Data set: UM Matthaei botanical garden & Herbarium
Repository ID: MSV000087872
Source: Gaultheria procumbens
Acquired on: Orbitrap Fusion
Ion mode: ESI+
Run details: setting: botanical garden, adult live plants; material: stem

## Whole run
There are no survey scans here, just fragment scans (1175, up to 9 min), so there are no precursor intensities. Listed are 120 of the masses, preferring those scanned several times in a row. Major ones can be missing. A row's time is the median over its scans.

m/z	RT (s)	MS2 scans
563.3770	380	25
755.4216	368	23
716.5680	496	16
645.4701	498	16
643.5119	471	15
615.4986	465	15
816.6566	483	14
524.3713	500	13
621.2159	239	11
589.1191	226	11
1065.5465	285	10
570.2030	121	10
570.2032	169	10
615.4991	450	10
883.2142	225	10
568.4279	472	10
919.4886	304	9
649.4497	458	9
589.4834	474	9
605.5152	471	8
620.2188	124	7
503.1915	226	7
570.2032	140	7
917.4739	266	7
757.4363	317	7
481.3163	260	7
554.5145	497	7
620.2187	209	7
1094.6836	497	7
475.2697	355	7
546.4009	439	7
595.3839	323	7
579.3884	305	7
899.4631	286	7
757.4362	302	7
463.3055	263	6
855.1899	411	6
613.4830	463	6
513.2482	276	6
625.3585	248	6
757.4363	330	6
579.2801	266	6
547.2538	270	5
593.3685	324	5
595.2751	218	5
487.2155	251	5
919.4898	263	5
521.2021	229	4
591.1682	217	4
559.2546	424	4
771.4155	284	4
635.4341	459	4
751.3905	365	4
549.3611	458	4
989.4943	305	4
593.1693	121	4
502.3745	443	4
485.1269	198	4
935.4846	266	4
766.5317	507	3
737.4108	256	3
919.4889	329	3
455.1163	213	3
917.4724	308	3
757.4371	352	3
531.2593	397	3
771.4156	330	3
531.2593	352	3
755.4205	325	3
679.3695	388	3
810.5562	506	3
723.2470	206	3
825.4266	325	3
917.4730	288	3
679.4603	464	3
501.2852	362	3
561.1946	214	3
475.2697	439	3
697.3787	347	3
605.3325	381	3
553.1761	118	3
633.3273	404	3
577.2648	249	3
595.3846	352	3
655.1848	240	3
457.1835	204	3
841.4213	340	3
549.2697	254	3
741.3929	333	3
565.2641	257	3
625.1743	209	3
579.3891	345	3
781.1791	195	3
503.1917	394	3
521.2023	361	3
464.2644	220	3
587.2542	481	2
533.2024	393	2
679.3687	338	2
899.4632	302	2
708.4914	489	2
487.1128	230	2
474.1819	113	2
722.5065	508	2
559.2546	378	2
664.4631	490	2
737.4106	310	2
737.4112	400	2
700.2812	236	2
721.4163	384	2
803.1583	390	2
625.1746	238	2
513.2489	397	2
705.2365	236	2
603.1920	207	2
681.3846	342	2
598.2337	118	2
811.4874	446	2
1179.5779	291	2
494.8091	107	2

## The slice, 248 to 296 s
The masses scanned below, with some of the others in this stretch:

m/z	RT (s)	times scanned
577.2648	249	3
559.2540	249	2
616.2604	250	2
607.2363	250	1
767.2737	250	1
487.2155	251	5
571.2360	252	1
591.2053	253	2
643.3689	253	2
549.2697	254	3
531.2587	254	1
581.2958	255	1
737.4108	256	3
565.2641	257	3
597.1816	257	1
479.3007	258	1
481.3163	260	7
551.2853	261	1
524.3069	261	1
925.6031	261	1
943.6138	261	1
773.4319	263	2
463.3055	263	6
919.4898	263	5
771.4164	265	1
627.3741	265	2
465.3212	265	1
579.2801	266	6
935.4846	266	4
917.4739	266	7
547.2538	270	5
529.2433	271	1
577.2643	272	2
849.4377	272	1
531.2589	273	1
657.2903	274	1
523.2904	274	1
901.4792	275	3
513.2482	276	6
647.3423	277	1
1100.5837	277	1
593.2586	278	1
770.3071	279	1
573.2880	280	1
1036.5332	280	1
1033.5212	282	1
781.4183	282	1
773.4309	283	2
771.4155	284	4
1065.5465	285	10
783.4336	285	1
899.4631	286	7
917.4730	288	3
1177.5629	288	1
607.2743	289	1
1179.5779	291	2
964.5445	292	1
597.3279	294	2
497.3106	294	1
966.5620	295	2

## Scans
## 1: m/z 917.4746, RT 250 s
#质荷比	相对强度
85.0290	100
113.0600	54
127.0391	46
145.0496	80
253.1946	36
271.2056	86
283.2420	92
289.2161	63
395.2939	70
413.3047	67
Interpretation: The ion is C45H73O19+. (p = 1.00). Likely class: Steroids and steroid derivatives.
Assigned peaks: 85.0290 = C4H5O2+ | 113.0600 = C6H9O2+ | 127.0391 = C6H7O3+ | 145.0496 = C6H9O4+ | 253.1946 = C19H25+ | 271.2056 = C19H27O+ | 283.2420 = C21H31+ | 289.2161 = C19H29O2+ | 395.2939 = C27H39O2+ | 413.3047 = C27H41O3+

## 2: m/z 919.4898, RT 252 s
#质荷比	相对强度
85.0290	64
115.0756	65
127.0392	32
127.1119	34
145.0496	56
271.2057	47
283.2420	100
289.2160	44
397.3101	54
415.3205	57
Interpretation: Likely formula C45H74O19 ([M+H]+, ion C45H75O19+). (p = 0.84). Likely class: Steroids and steroid derivatives.
Assigned peaks: 85.0290 = C4H5O2+ | 115.0756 = C6H11O2+ | 127.0392 = C6H7O3+ | 127.1119 = C8H15O+ | 145.0496 = C6H9O4+ | 271.2057 = C19H27O+ | 283.2420 = C21H31+ | 289.2160 = C19H29O2+ | 397.3101 = C27H41O2+ | 415.3205 = C27H43O3+

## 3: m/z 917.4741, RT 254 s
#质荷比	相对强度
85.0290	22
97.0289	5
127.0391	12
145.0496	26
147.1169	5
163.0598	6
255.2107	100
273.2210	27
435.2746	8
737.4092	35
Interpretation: The ion is C45H73O19+. (p = 0.98).
Assigned peaks: 85.0290 = C4H5O2+ | 97.0289 = C5H5O2+ | 127.0391 = C6H7O3+ | 145.0496 = C6H9O4+ | 147.1169 = C11H15+ | 163.0598 = C6H11O5+ | 255.2107 = C19H27+ | 273.2210 = C19H29O+ | 435.2746 = C25H39O6+ | 737.4092 = C39H61O13+

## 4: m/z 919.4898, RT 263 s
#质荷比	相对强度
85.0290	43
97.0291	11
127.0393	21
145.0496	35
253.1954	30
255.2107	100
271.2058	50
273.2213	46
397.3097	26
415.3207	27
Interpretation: Likely formula C45H74O19 ([M+H]+, ion C45H75O19+). (p = 0.85). Likely class: Steroids and steroid derivatives.
Assigned peaks: 85.0290 = C4H5O2+ | 97.0291 = C5H5O2+ | 127.0393 = C6H7O3+ | 145.0496 = C6H9O4+ | 253.1954 = C19H25+ | 255.2107 = C19H27+ | 271.2058 = C19H27O+ | 273.2213 = C19H29O+ | 397.3097 = C27H41O2+ | 415.3207 = C27H43O3+

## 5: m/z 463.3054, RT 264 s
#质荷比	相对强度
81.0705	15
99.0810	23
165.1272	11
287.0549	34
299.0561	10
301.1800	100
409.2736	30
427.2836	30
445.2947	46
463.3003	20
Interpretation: Tentatively Ecdysterone, CC(C)(O)CCC(O)C(C)(O)C1CCC2(O)C3=CC(=O)C4CC(O)C(O)CC4(C)C3CCC12C or a related isomer (C27H44O7, [M+H-H2O]+). (p = 0.64). Likely class: Steroids and steroid derivatives.
Assigned peaks: 81.0705 = C6H9+ | 99.0810 = C6H11O+ | 165.1272 = C11H17O+ | 301.1800 = C19H25O3+ | 409.2736 = C27H37O3+ loss of 3 H2O | 427.2836 = C27H39O4+ loss of 2 H2O | 445.2947 = C27H41O5+ loss of H2O | 463.3003 = precursor
Candidates, with the chance of each: Ecdysterone, CC(C)(O)CCC(O)C(C)(O)C1CCC2(O)C3=CC(=O)C4CC(O)C(O)CC4(C)C3CCC12C as [M+H-H2O]+ (42%) | Podecdysone B, CC(C)(O)CCC(O)C(C)(O)C1CC=C2C3=C(CCC21C)C1(C)CC(O)C(O)CC1C(=O)C3 as [M+H]+ (23%) | 25S-Inokosterone, CC(CO)CCC(O)C(C)(O)C1CCC2(O)C3=CC(=O)C4CC(O)C(O)CC4(C)C3CCC12C as [M+H-H2O]+ (7%) | CC(C)=CCC(O)C(C)(O)C1CCC2(O)C3=CC(=O)C4CC(O)C(O)CC4(C)C3CCC12C as [M+H]+ (5%) | shidasterone, CC1(C)CCC(C(C)(O)C2CCC3(O)C4=CC(=O)C5CC(O)C(O)CC5(C)C4CCC23C)O1 as [M+H]+ (4%) | something else (19%)

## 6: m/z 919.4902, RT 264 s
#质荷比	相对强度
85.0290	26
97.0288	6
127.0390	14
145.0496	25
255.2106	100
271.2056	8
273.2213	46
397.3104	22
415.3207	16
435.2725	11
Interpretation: Likely formula C45H74O19 ([M+H]+, ion C45H75O19+). (p = 0.87). Likely class: Steroids and steroid derivatives.
Assigned peaks: 85.0290 = C4H5O2+ | 97.0288 = C5H5O2+ | 127.0390 = C6H7O3+ | 145.0496 = C6H9O4+ | 255.2106 = C19H27+ | 271.2056 = C19H27O+ | 273.2213 = C19H29O+ | 397.3104 = C27H41O2+ | 415.3207 = C27H43O3+ | 435.2725 = C25H39O6+

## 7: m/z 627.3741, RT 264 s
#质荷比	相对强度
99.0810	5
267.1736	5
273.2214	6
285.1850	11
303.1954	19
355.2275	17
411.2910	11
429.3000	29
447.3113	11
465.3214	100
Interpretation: Likely formula C33H54O11 ([M+H]+, ion C33H55O11+). (p = 0.76). Likely class: Steroids and steroid derivatives.
Assigned peaks: 99.0810 = C6H11O+ | 267.1736 = C19H23O+ | 273.2214 = C19H29O+ | 285.1850 = C19H25O2+ | 303.1954 = C19H27O3+ | 429.3000 = C27H41O4+ | 447.3113 = C27H43O5+ | 465.3214 = C27H45O6+

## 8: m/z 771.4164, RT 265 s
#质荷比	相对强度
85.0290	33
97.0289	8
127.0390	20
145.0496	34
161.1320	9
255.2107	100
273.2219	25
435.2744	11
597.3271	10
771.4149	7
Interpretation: Likely formula C39H62O15 ([M+H]+, ion C39H63O15+). (p = 0.87).
Assigned peaks: 85.0290 = C4H5O2+ | 97.0289 = C5H5O2+ | 127.0390 = C6H7O3+ | 145.0496 = C6H9O4+ | 161.1320 = C12H17+ | 255.2107 = C19H27+ | 273.2219 = C19H29O+ | 435.2744 = C25H39O6+ | 597.3271 = C31H49O11+ | 771.4149 = precursor

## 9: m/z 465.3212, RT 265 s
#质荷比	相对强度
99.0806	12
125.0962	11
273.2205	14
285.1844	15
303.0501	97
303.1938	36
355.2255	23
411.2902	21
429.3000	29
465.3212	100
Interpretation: Likely formula C27H44O6 ([M+H]+, ion C27H45O6+).

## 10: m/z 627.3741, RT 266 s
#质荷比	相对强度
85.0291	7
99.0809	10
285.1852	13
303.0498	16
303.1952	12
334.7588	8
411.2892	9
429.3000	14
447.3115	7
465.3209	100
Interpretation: Likely formula C33H54O11 ([M+H]+, ion C33H55O11+). (p = 0.72). Likely class: Steroids and steroid derivatives.
Assigned peaks: 85.0291 = C4H5O2+ | 99.0809 = C6H11O+ | 285.1852 = C19H25O2+ | 303.0498 = C15H11O7+ | 303.1952 = C19H27O3+ | 429.3000 = C27H41O4+ | 447.3115 = C27H43O5+ | 465.3209 = C27H45O6+

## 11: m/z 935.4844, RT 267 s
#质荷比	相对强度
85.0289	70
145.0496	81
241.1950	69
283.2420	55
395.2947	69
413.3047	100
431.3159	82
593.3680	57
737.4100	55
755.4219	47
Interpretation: Likely formula C45H74O20 ([M+H]+, ion C45H75O20+). (p = 0.97). Likely class: Steroids and steroid derivatives.
Assigned peaks: 85.0289 = C4H5O2+ | 145.0496 = C6H9O4+ | 241.1950 = C18H25+ | 283.2420 = C21H31+ | 395.2947 = C27H39O2+ | 413.3047 = C27H41O3+ | 431.3159 = C27H43O4+ | 593.3680 = C33H53O9+ | 737.4100 = C39H61O13+ | 755.4219 = C39H63O14+

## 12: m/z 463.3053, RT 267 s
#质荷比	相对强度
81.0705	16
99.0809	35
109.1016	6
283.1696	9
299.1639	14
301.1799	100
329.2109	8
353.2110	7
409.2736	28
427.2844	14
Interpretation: Neutral formula C27H44O7 ([M+H-H2O]+); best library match Ecdysterone, SMILES CC(C)(O)CCC(O)C(C)(O)C1CCC2(O)C3=CC(=O)C4CC(O)C(O)CC4(C)C3CCC12C. No standard was run, so an isomer is possible. Compound class: Steroids and steroid derivatives.
Assigned peaks: 81.0705 = C6H9+ | 99.0809 = C6H11O+ | 109.1016 = C8H13+ | 301.1799 = C19H25O3+ | 329.2109 = C21H29O3+ | 409.2736 = C27H37O3+ loss of 3 H2O | 427.2844 = C27H39O4+ loss of 2 H2O

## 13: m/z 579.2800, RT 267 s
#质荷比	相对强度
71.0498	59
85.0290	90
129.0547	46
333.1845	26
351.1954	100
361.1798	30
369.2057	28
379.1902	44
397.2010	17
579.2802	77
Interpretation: Likely formula C30H42O11 ([M+H]+, ion C30H43O11+). (p = 0.99). Likely class: Steroids and steroid derivatives.
Assigned peaks: 71.0498 = C4H7O+ | 85.0290 = C4H5O2+ | 129.0547 = C6H9O3+ | 351.1954 = C23H27O3+ | 369.2057 = C23H29O4+ | 397.2010 = C24H29O5+ | 579.2802 = precursor

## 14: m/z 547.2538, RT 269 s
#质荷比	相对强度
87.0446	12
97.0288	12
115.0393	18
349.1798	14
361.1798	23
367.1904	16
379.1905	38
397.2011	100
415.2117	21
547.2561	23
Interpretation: Likely formula C29H38O10 ([M+H]+, ion C29H39O10+). (p = 0.89). Likely class: Steroids and steroid derivatives.
Assigned peaks: 87.0446 = C4H7O2+ | 97.0288 = C5H5O2+ | 115.0393 = C5H7O3+ | 349.1798 = C23H25O3+ | 367.1904 = C23H27O4+ | 379.1905 = C24H27O4+ | 397.2011 = C24H29O5+ | 415.2117 = C24H31O6+ | 547.2561 = precursor

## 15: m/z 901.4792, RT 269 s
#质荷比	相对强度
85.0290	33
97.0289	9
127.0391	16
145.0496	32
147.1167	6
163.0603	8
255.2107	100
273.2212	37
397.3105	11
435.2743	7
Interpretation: Tentatively C=C(CCC1(O)OC2CC3C4CCC5CC(OC6OC(CO)C(O)C(O)C6OC6OC(CO)C(O)C(O)C6O)CCC5(C)C4CCC3(C)C2C1C)COC1OC(CO)C(O)C(O)C1O or a related isomer (C45H74O19, [M+H-H2O]+). (p = 0.50). Likely class: Steroids and steroid derivatives.
Assigned peaks: 85.0290 = C4H5O2+ | 97.0289 = C5H5O2+ | 127.0391 = C6H7O3+ | 145.0496 = C6H9O4+ | 147.1167 = C11H15+ | 163.0603 = C6H11O5+ | 255.2107 = C19H27+ | 273.2212 = C19H29O+ | 397.3105 = C27H41O2+ | 435.2743 = C25H39O6+

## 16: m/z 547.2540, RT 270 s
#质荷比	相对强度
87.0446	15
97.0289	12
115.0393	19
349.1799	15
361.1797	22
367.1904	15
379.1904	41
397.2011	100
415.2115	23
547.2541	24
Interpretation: Likely formula C29H38O10 ([M+H]+, ion C29H39O10+). (p = 0.89). Likely class: Steroids and steroid derivatives.
Assigned peaks: 87.0446 = C4H7O2+ | 97.0289 = C5H5O2+ | 115.0393 = C5H7O3+ | 349.1799 = C23H25O3+ | 367.1904 = C23H27O4+ | 379.1904 = C24H27O4+ | 397.2011 = C24H29O5+ | 415.2115 = C24H31O6+ | 547.2541 = precursor

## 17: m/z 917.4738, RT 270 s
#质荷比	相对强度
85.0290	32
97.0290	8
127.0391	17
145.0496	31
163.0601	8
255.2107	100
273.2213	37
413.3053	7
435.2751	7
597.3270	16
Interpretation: Comes out with scan 11, and together they fit one molecule, C45H74O20, as [M+H]+ there and [M+H-H2O]+ here. That would make the ion C45H73O19+.
Assigned peaks: 85.0290 = C4H5O2+ | 97.0290 = C5H5O2+ | 127.0391 = C6H7O3+ | 145.0496 = C6H9O4+ | 163.0601 = C6H11O5+ | 255.2107 = C19H27+ | 273.2213 = C19H29O+ | 413.3053 = C27H41O3+ | 435.2751 = C25H39O6+ | 597.3270 = C31H49O11+

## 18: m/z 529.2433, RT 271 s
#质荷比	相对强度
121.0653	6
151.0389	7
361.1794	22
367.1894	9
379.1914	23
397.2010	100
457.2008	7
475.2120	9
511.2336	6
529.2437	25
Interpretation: Appears at about the same time as scan 14, and the two masses fit one molecule, C29H38O10, as [M+H]+ there and [M+H-H2O]+ here. That would make the ion C29H37O9+.
Assigned peaks: 121.0653 = C8H9O+ | 151.0389 = C8H7O3+ | 361.1794 = C24H25O3+ | 367.1894 = C23H27O4+ | 379.1914 = C24H27O4+ | 397.2010 = C24H29O5+ | 457.2008 = C29H29O5+ | 475.2120 = C29H31O6+ loss of 3 H2O | 511.2336 = C29H35O8+ loss of H2O | 529.2437 = precursor

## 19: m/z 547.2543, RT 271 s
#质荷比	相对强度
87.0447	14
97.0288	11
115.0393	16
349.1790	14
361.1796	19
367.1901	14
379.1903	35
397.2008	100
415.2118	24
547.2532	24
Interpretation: Likely formula C29H38O10 ([M+H]+, ion C29H39O10+). (p = 0.89). Likely class: Steroids and steroid derivatives.
Assigned peaks: 87.0447 = C4H7O2+ | 97.0288 = C5H5O2+ | 115.0393 = C5H7O3+ | 349.1790 = C23H25O3+ | 367.1901 = C23H27O4+ | 379.1903 = C24H27O4+ | 397.2008 = C24H29O5+ | 415.2118 = C24H31O6+ | 547.2532 = precursor

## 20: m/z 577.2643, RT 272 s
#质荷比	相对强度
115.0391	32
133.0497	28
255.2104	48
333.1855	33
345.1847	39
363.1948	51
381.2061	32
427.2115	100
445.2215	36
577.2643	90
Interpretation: The ion is C30H41O11+. (p = 0.95).
Assigned peaks: 115.0391 = C5H7O3+ | 133.0497 = C5H9O4+ | 255.2104 = C19H27+ | 333.1855 = C23H25O2+ | 363.1948 = C24H27O3+ | 381.2061 = C24H29O4+ | 427.2115 = C25H31O6+ | 445.2215 = C25H33O7+ | 577.2643 = precursor

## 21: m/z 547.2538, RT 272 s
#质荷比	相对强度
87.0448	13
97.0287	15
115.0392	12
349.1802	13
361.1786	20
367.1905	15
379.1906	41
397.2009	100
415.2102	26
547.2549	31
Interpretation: Likely formula C29H38O10 ([M+H]+, ion C29H39O10+). (p = 0.88). Likely class: Steroids and steroid derivatives.
Assigned peaks: 87.0448 = C4H7O2+ | 97.0287 = C5H5O2+ | 115.0392 = C5H7O3+ | 349.1802 = C23H25O3+ | 367.1905 = C23H27O4+ | 379.1906 = C24H27O4+ | 397.2009 = C24H29O5+ | 415.2102 = C24H31O6+ | 547.2549 = precursor

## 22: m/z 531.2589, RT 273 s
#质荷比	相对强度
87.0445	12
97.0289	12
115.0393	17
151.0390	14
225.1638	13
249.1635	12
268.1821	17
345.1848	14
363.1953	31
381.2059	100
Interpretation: The ion is C29H39O9+. (p = 0.94). Likely class: Steroids and steroid derivatives.
Assigned peaks: 87.0445 = C4H7O2+ | 97.0289 = C5H5O2+ | 115.0393 = C5H7O3+ | 151.0390 = C8H7O3+ | 225.1638 = C17H21+ | 249.1635 = C19H21+ | 268.1821 = C19H24O+• | 363.1953 = C24H27O3+ | 381.2059 = C24H29O4+

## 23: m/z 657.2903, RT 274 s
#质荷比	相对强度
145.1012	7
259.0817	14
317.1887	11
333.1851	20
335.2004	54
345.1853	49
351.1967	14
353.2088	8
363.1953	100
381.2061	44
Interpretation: The ion is C35H45O12+. (p = 0.97).
Assigned peaks: 145.1012 = C11H13+ | 259.0817 = C11H15O7+ | 317.1887 = C23H25O+ | 333.1851 = C23H25O2+ | 335.2004 = C23H27O2+ | 345.1853 = C24H25O2+ | 351.1967 = C23H27O3+ | 363.1953 = C24H27O3+ | 381.2061 = C24H29O4+

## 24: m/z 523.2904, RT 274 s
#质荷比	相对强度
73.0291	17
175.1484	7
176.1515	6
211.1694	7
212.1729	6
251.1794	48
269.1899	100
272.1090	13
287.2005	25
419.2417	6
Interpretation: Best ion formula, uncertain: C28H43O9+. (p = 0.89).
Assigned peaks: 73.0291 = C3H5O2+ | 175.1484 = C13H19+ | 211.1694 = C13H23O2+ | 251.1794 = C19H23+ | 269.1899 = C19H25O+ | 287.2005 = C19H27O2+ | 419.2417 = C24H35O6+

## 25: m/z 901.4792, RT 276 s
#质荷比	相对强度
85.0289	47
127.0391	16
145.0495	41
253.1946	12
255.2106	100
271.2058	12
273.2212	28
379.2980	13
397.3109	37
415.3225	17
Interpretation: Tentatively C=C(CCC1(O)OC2CC3C4CCC5CC(OC6OC(CO)C(O)C(O)C6OC6OC(CO)C(O)C(O)C6O)CCC5(C)C4CCC3(C)C2C1C)COC1OC(CO)C(O)C(O)C1O or a related isomer (C45H74O19, [M+H-H2O]+). (p = 0.50).
Assigned peaks: 85.0289 = C4H5O2+ | 127.0391 = C6H7O3+ | 145.0495 = C6H9O4+ | 253.1946 = C19H25+ | 255.2106 = C19H27+ | 271.2058 = C19H27O+ | 273.2212 = C19H29O+ | 379.2980 = C27H39O+ | 397.3109 = C27H41O2+ | 415.3225 = C27H43O3+

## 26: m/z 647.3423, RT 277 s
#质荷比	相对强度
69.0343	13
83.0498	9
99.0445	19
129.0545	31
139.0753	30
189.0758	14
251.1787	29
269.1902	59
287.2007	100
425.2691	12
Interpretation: Best ion formula, uncertain: C35H51O11+. (p = 0.83).
Assigned peaks: 69.0343 = C4H5O+ | 83.0498 = C5H7O+ | 99.0445 = C5H7O2+ | 129.0545 = C6H9O3+ | 139.0753 = C8H11O2+ | 189.0758 = C8H13O5+ | 251.1787 = C19H23+ | 269.1902 = C19H25O+ | 287.2007 = C19H27O2+ | 425.2691 = C27H37O4+

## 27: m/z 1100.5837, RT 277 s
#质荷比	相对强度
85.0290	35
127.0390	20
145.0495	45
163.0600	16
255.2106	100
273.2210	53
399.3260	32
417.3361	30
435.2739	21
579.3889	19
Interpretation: Likely formula C51H86O24 ([M+NH4]+, ion C51H90NO24+). (p = 0.89). Likely class: Steroids and steroid derivatives.
Assigned peaks: 85.0290 = C4H5O2+ | 127.0390 = C6H7O3+ | 145.0495 = C6H9O4+ | 163.0600 = C6H11O5+ | 255.2106 = C19H27+ | 273.2210 = C19H29O+ | 399.3260 = C27H43O2+ | 417.3361 = C27H45O3+ | 435.2739 = C25H39O6+
Candidates for C51H86O24 [M+NH4]+, with the chance of each: CC(CCC1(O)OC2CC3C4CCC5CC(OC6OC(CO)C(OC7OC(CO)C(O)C(O)C7O)C(O)C6OC6OC(CO)C(O)C(O)C6O)CCC5(C)C4CCC3(C)C2C1C)COC1OC(CO)C(O)C(O)C1O (11%) | CC(CCC1(O)OC2CC3C4CCC5CC(OC6OC(CO)C(O)C(O)C6OC6OC(CO)C(OC7OC(CO)C(O)C(O)C7O)C(O)C6O)CCC5(C)C4CCC3(C)C2C1C)COC1OC(CO)C(O)C(O)C1O (8%) | Tomatoside A, CC(CCC1(O)OC2CC3C4CCC5CC(OC6OC(CO)C(OC7OC(CO)C(O)C(O)C7OC7OC(CO)C(O)C(O)C7O)C(O)C6O)CCC5(C)C4CCC3(C)C2C1C)COC1OC(CO)C(O)C(O)C1O (5%) | CC(CCC1(O)OC2CC3C4CCC5CC(OC6OC(CO)C(OC7OC(CO)C(O)C(O)C7O)C(OC7OC(CO)C(O)C(O)C7O)C6O)CCC5(C)C4CCC3(C)C2C1C)COC1OC(CO)C(O)C(O)C1O (4%) | CC(CCC1(O)OC2CC3C4CCC5CC(OC6OC(CO)C(OC7OC(CO)C(OC8OC(CO)C(O)C(O)C8O)C(O)C7O)C(O)C6O)CCC5(C)C4CCC3(C)C2C1C)COC1OC(CO)C(O)C(O)C1O (4%) | something else (68%)

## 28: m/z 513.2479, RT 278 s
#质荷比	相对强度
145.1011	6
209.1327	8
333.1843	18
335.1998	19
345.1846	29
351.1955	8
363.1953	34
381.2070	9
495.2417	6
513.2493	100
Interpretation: The ion is C29H37O8+. (p = 0.99). Likely class: Steroids and steroid derivatives.
Assigned peaks: 145.1011 = C11H13+ | 209.1327 = C16H17+ | 333.1843 = C23H25O2+ | 335.1998 = C23H27O2+ | 345.1846 = C24H25O2+ | 351.1955 = C23H27O3+ | 363.1953 = C24H27O3+ | 381.2070 = C24H29O4+ | 513.2493 = precursor

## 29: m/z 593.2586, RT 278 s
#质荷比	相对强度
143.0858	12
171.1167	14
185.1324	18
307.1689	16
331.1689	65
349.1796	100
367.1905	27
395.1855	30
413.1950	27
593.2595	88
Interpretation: Likely formula C30H40O12 ([M+H]+, ion C30H41O12+). (p = 0.99). Likely class: Steroids and steroid derivatives.
Assigned peaks: 143.0858 = C11H11+ | 171.1167 = C13H15+ | 185.1324 = C14H17+ | 307.1689 = C21H23O2+ | 349.1796 = C23H25O3+ | 367.1905 = C23H27O4+ | 395.1855 = C24H27O5+ | 413.1950 = C24H29O6+ | 593.2595 = precursor
Candidates for C30H40O12 [M+H]+, with the chance of each: CC12CCC3C(CCC4(OC5OC(CO)C(O)C(O)C5O)C=CCCC34O)C1(O)CC(OC=O)C2c1ccc(=O)oc1 (10%) | something else (90%)

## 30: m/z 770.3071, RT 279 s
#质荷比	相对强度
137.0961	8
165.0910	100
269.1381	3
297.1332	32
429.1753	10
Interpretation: Likely formula C32H48O20 ([M+NH4]+, ion C32H52NO20+). (p = 0.84).
Assigned peaks: 137.0961 = C9H13O+ | 165.0910 = C10H13O2+ | 297.1332 = C15H21O6+ | 429.1753 = C20H29O10+

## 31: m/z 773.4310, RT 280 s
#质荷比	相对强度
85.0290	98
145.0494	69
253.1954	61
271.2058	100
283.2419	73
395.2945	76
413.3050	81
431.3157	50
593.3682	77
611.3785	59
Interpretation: Likely formula C39H64O15 ([M+H]+, ion C39H65O15+). (p = 0.93). Likely class: Steroids and steroid derivatives.
Assigned peaks: 85.0290 = C4H5O2+ | 145.0494 = C6H9O4+ | 253.1954 = C19H25+ | 271.2058 = C19H27O+ | 283.2419 = C21H31+ | 395.2945 = C27H39O2+ | 413.3050 = C27H41O3+ | 431.3157 = C27H43O4+ | 593.3682 = C33H53O9+ | 611.3785 = C33H55O10+

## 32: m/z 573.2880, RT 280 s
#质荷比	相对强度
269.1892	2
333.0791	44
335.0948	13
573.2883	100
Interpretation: Likely formula C26H46O12 ([M+Na]+, ion C26H46NaO12+). (p = 0.98).
Assigned peaks: 269.1892 = C19H25O+ | 333.0791 = C11H18NaO10+ | 335.0948 = C11H20NaO10+ | 573.2883 = precursor

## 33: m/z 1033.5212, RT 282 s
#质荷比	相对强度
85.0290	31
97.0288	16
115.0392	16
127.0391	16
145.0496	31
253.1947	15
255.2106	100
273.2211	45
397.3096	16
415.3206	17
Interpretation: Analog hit: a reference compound | CC1CCC2(OC1)OC1CC3C4CCC5CC(OC6OC(CO)C(OC7OC(COC8OCC(O)C(O)C8O)C(OC8OC(CO)C(O)C(O)C8O)C(O)C7O)C(O)C6O)CCC5(C)C4CCC3(C)C1C2C | [M+H]+ | delta -2.0157 | -H2. That gives C50H80O22 ([M+H]+). The formula is firmer than the structure.
Assigned peaks: 85.0290 = C4H5O2+ | 97.0288 = C5H5O2+ | 115.0392 = C5H7O3+ | 127.0391 = C6H7O3+ | 145.0496 = C6H9O4+ | 253.1947 = C19H25+ | 255.2106 = C19H27+ | 273.2211 = C19H29O+ | 397.3096 = C27H41O2+ | 415.3206 = C27H43O3+

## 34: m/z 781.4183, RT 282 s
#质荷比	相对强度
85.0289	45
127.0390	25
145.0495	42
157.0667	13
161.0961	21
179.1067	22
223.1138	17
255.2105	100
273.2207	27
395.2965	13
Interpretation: Fragments with one fitting formula: 127.0390 C6H7O3+, 85.0289 C4H5O2+.

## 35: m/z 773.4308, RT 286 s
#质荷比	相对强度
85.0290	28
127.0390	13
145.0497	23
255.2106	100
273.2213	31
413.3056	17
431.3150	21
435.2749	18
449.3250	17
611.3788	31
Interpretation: Likely formula C39H64O15 ([M+H]+, ion C39H65O15+). (p = 0.84). Likely class: Steroids and steroid derivatives.
Assigned peaks: 85.0290 = C4H5O2+ | 127.0390 = C6H7O3+ | 145.0497 = C6H9O4+ | 255.2106 = C19H27+ | 273.2213 = C19H29O+ | 413.3056 = C27H41O3+ | 431.3150 = C27H43O4+ | 435.2749 = C25H39O6+ | 449.3250 = C27H45O5+ | 611.3788 = C33H55O10+

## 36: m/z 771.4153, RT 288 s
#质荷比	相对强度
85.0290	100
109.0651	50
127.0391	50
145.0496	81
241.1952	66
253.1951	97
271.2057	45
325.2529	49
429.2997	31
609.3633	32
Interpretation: The ion is C39H63O15+. (p = 0.96).
Assigned peaks: 85.0290 = C4H5O2+ | 109.0651 = C7H9O+ | 127.0391 = C6H7O3+ | 145.0496 = C6H9O4+ | 241.1952 = C18H25+ | 253.1951 = C19H25+ | 271.2057 = C19H27O+ | 325.2529 = C23H33O+ | 429.2997 = C27H41O4+ | 609.3633 = C33H53O10+

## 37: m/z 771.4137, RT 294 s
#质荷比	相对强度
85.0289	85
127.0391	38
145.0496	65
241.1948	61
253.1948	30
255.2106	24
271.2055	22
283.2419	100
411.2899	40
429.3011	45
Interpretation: Likely formula C39H62O15 ([M+H]+, ion C39H63O15+). (p = 0.85). Likely class: Steroids and steroid derivatives.
Assigned peaks: 85.0289 = C4H5O2+ | 127.0391 = C6H7O3+ | 145.0496 = C6H9O4+ | 241.1948 = C18H25+ | 253.1948 = C19H25+ | 255.2106 = C19H27+ | 271.2055 = C19H27O+ | 283.2419 = C21H31+ | 411.2899 = C27H39O3+ | 429.3011 = C27H41O4+

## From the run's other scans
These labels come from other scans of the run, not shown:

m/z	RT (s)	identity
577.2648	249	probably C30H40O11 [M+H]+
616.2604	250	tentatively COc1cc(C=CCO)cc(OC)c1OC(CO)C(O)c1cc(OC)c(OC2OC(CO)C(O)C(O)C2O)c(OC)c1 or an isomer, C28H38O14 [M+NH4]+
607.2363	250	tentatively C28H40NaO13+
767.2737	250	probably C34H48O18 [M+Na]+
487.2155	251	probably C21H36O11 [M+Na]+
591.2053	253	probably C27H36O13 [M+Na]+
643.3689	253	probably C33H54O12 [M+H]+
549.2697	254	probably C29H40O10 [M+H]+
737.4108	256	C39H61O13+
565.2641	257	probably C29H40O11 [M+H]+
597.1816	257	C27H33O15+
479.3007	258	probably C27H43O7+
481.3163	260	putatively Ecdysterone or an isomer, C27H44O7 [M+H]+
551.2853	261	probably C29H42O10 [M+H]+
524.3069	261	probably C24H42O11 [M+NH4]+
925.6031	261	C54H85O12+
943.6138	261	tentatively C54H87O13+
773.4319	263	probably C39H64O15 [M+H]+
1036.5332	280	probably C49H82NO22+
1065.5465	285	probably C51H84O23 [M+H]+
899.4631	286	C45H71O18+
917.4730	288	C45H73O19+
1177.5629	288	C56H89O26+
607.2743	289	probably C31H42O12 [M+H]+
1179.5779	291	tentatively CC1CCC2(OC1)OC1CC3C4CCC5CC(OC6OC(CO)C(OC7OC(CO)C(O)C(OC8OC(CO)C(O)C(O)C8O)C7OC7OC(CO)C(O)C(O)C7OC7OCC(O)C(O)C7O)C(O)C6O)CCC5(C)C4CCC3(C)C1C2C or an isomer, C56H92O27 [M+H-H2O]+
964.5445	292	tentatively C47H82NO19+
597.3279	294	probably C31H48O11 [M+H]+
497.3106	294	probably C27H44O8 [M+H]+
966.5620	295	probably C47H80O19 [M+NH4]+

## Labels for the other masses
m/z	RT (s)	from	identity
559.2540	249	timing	probably [M+H-H2O]+ of the molecule that gives 577.2648 (C30H40O11)
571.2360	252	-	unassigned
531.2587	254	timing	probably [M+H-H2O]+ of the molecule that gives 549.2697 (C29H40O10)
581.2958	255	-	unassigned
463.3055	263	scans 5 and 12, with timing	probably [M+H-H2O]+ of the molecule that gives 481.3163 (putatively Ecdysterone or an isomer)
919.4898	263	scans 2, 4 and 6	probably C45H74O19 [M+H]+
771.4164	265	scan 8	probably C39H62O15 [M+H]+
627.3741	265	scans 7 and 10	probably C33H54O11 [M+H]+
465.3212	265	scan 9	probably C27H44O6 [M+H]+
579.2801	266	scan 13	probably C30H42O11 [M+H]+
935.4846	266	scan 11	probably C45H74O20 [M+H]+
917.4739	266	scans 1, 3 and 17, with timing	probably [M+H-H2O]+ of the molecule that gives 935.4846 (C45H74O20)
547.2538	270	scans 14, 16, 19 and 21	probably C29H38O10 [M+H]+
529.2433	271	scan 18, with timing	probably [M+H-H2O]+ of the molecule that gives 547.2538 (C29H38O10)
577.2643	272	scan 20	C30H41O11+
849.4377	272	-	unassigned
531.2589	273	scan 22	C29H39O9+
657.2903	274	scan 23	C35H45O12+
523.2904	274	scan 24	tentatively C28H43O9+
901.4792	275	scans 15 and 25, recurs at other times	tentatively C=C(CCC1(O)OC2CC3C4CCC5CC(OC6OC(CO)C(O)C(O)C6OC6OC(CO)C(O)C(O)C6O)CCC5(C)C4CCC3(C)C2C1C)COC1OC(CO)C(O)C(O)C1O or an isomer, C45H74O19 [M+H-H2O]+ (perhaps background, or a peak's tail)
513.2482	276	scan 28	C29H37O8+
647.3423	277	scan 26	tentatively C35H51O11+
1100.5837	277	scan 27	probably C51H86O24 [M+NH4]+
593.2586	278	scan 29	probably C30H40O12 [M+H]+
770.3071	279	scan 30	probably C32H48O20 [M+NH4]+
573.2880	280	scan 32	probably C26H46O12 [M+Na]+
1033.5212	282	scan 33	probably C50H80O22 [M+H]+
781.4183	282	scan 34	unassigned
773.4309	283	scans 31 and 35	probably C39H64O15 [M+H]+
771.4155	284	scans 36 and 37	probably C39H62O15 [M+H]+
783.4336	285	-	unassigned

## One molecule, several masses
- At 249 s, 2 masses probably come from one molecule, C30H40O11: 577.2648 [M+H]+ and 559.2540 [M+H-H2O]+.
- At 254 s, 2 masses probably come from one molecule, C29H40O10: 549.2697 [M+H]+ and 531.2587 [M+H-H2O]+.
- At 260 s, 2 masses probably come from one molecule, putatively Ecdysterone or an isomer (C27H44O7): 481.3163 [M+H]+ and 463.3055 [M+H-H2O]+.
- At 266 s, 2 masses probably come from one molecule, C45H74O20: 935.4846 [M+H]+ and 917.4739 [M+H-H2O]+.
- At 270 s, 2 masses probably come from one molecule, C29H38O10: 547.2538 [M+H]+ and 529.2433 [M+H-H2O]+.